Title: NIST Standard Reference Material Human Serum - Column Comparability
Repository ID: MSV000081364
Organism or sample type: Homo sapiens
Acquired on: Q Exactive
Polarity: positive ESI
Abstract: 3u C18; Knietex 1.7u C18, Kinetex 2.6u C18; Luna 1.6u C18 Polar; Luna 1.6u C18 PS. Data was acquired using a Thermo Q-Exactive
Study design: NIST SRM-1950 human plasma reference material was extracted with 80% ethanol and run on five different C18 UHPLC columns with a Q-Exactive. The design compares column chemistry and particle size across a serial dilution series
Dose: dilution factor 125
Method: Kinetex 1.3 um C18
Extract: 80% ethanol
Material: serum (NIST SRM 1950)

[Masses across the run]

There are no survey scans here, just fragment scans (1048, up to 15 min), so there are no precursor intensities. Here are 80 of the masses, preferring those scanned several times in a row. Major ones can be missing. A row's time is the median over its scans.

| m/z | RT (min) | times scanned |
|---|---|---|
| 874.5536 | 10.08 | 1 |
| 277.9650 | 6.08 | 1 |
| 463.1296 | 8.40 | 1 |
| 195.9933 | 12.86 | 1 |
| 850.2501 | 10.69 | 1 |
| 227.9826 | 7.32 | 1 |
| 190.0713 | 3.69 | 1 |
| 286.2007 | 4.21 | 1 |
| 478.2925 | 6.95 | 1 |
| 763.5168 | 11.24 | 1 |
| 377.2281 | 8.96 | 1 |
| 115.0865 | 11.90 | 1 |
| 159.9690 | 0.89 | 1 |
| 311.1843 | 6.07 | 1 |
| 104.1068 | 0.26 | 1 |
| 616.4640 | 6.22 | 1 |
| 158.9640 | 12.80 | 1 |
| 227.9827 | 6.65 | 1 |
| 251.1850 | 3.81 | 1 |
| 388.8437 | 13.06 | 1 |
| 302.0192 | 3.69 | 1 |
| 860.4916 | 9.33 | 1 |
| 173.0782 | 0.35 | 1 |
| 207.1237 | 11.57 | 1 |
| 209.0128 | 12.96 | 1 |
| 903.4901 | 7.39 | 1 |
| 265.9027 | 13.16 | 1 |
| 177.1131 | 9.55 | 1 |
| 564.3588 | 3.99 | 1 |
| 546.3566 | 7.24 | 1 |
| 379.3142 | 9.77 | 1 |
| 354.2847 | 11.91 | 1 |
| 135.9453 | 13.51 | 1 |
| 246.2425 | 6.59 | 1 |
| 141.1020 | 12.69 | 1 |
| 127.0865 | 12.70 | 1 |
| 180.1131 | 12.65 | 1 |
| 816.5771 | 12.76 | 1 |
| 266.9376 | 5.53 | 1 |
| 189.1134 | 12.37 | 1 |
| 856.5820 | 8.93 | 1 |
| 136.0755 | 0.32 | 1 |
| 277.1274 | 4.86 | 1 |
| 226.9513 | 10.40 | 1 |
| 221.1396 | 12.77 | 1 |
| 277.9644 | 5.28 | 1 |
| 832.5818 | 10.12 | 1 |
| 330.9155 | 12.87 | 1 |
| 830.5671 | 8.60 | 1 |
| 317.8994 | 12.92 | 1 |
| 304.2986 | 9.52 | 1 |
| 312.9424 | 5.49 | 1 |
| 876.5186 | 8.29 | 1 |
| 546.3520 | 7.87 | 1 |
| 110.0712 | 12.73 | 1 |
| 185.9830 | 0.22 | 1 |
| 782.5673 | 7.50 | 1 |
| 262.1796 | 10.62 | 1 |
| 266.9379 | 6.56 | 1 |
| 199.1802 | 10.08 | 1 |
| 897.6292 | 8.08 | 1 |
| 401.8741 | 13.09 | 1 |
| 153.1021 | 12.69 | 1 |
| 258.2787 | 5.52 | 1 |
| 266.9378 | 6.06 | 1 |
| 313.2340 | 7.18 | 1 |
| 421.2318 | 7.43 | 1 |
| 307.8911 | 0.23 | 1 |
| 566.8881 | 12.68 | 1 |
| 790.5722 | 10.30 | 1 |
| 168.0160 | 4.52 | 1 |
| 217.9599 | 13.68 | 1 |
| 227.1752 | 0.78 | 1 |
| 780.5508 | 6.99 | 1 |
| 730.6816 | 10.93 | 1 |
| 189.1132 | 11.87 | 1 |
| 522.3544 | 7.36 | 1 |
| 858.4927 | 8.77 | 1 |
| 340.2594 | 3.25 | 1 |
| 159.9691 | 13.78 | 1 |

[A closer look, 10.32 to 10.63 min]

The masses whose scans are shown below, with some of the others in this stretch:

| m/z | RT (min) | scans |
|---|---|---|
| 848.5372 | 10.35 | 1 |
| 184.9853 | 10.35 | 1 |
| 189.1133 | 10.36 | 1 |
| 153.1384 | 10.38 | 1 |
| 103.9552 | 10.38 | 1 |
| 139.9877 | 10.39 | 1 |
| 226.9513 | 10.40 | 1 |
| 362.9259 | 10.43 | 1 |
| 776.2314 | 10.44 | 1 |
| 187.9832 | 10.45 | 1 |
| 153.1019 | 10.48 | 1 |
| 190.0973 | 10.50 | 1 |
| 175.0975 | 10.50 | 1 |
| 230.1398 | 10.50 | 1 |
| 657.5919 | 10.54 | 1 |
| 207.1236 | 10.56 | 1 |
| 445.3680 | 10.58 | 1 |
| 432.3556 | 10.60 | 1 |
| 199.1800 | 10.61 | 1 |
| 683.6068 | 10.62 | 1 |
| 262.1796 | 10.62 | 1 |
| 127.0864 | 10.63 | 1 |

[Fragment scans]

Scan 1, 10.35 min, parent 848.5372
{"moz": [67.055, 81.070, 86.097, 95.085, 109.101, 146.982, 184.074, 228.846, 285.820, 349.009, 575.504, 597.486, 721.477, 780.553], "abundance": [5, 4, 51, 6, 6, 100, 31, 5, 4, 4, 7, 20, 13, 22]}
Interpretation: Tentative composition C45H80NNaO10P+. Another ion of the same compound would help confirm this.
Peaks: 67.055 C5H7+; 86.097 C5H12N+; 95.085 C7H11+; 109.101 C8H13+; 146.982 C2H5NaO4P+; 575.504 C37H67O4+

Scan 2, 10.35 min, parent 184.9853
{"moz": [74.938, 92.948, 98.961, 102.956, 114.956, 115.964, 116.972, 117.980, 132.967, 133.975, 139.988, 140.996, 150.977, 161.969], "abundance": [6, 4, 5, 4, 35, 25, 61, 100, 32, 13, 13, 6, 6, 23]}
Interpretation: Reads as inorganic or metal-containing ion.

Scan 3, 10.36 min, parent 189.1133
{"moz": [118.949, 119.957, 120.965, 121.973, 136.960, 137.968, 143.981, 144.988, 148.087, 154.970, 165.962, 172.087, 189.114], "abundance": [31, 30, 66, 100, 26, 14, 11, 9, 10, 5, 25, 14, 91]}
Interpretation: Reads as inorganic or metal-containing ion.

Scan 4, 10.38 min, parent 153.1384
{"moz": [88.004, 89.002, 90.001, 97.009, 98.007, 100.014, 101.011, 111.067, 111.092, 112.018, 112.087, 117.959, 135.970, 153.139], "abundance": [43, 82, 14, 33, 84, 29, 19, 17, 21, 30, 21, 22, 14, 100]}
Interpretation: Tentative composition C9H17N2+. A better scan would help confirm this. Much of the strong signal is not assigned to this ion.

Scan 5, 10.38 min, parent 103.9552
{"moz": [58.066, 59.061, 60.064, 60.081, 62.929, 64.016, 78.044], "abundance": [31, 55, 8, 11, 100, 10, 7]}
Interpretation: Reads as inorganic or metal-containing ion. A better scan would help confirm this.

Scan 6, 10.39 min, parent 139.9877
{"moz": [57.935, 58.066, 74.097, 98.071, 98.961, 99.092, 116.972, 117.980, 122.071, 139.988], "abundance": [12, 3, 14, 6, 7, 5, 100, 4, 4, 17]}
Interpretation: Probably not a sample metabolite as such: nickel adduct ion, NiC4H6N2+.

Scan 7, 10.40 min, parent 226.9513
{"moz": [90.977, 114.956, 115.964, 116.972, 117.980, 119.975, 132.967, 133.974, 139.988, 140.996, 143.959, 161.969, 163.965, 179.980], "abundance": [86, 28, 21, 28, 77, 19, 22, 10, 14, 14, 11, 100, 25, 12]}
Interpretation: Reads as salt cluster ion.

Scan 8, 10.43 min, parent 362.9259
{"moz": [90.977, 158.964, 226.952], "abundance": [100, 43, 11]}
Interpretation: Reads as salt cluster ion.

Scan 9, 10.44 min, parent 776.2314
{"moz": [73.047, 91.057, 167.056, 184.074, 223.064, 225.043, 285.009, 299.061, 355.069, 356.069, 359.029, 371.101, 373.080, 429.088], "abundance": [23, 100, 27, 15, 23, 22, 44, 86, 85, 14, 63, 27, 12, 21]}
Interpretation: Reads as siloxane background ion.

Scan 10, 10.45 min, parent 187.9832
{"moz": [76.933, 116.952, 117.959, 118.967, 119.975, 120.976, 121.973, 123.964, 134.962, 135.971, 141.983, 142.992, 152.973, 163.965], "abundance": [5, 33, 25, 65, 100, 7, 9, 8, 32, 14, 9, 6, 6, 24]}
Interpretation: Reads as inorganic or metal-containing ion.

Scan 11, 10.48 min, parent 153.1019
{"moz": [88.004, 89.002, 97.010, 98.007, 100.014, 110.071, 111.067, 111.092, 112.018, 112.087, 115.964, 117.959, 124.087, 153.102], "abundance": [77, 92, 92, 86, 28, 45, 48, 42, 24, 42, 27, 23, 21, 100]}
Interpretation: Tentative composition C8H13N2O+. The call may need more than this one scan.

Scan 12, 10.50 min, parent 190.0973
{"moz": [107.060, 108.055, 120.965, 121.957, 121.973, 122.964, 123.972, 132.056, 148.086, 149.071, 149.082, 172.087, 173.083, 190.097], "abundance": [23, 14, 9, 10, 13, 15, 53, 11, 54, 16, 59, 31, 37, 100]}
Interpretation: Tentative composition C10H12N3O+.

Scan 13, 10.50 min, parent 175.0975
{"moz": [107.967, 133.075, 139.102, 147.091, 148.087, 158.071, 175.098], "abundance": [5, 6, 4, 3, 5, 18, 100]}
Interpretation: Tentatively 6-methylquinazoline-2,4-diamine, Cc1ccc2nc(N)nc(N)c2c1 (C9H10N4, [M+H]+).
Chance of each structure for C9H10N4 [M+H]+: 6-methylquinazoline-2,4-diamine, Cc1ccc2nc(N)nc(N)c2c1 (0.53); 5-imino-1-phenyl-4H-pyrazol-3-amine, N=C1CC(N)=NN1c1ccccc1 (0.05); not listed (0.42)
Peaks: 133.075 C8H9N2+ (CH2N2 lost); 148.087 C8H10N3+ (HCN lost); 158.071 C9H8N3+ (NH3 lost); 175.098 precursor

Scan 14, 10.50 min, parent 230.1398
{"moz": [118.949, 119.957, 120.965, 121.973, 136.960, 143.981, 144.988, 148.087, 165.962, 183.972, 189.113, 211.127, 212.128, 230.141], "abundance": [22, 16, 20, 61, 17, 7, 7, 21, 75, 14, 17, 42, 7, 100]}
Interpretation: Tentative composition C12H16N5+. Another ion of the same compound would help confirm this. Much of the strong signal is not assigned to this ion.

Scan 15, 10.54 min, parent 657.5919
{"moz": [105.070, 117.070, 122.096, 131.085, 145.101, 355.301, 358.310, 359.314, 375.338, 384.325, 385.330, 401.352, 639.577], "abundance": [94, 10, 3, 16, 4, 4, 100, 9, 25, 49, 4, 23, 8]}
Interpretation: Tentative composition C42H77N2O3+.
Peaks: 105.070 C8H9+; 117.070 C9H9+; 131.085 C10H11+; 358.310 C24H40NO+; 375.338 C24H43N2O+; 384.325 C26H42NO+; 401.352 C26H45N2O+

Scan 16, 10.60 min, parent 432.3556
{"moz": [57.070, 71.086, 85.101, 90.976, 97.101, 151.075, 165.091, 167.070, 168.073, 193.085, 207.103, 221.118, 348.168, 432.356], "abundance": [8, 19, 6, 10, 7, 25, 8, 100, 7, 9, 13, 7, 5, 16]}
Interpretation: Unknown.

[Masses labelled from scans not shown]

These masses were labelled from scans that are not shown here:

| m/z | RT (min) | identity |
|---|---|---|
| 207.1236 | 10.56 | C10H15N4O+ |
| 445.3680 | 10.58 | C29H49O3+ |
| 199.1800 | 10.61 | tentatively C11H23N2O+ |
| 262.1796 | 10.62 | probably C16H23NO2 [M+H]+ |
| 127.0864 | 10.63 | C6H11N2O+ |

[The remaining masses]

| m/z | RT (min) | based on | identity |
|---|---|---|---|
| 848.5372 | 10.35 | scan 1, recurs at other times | tentatively C45H80NNaO10P+ (perhaps background, or a peak's tail) |
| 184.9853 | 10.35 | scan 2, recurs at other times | probably an inorganic or metal-containing ion (perhaps background, or a peak's tail) |
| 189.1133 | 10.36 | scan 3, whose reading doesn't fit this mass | unknown |
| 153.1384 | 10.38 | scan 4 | tentatively C9H17N2+ (the spectrum may be mixed) |
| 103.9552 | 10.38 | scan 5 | probably an inorganic or metal-containing ion |
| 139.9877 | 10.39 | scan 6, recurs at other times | probably a nickel adduct ion (perhaps background, or a peak's tail) |
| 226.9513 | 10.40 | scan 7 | probably a salt cluster ion |
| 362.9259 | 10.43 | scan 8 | probably a salt cluster ion |
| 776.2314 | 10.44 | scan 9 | probably a siloxane background ion |
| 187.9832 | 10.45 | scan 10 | probably an inorganic or metal-containing ion |
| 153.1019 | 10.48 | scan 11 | tentatively C8H13N2O+ |
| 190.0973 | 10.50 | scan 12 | tentatively C10H12N3O+ |
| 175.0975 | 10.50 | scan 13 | tentatively 6-methylquinazoline-2,4-diamine, C9H10N4 [M+H]+ |
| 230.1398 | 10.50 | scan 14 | tentatively C12H16N5+ (the spectrum may be mixed) |
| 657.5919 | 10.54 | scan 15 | tentatively C42H77N2O3+ |
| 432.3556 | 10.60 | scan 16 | unknown |
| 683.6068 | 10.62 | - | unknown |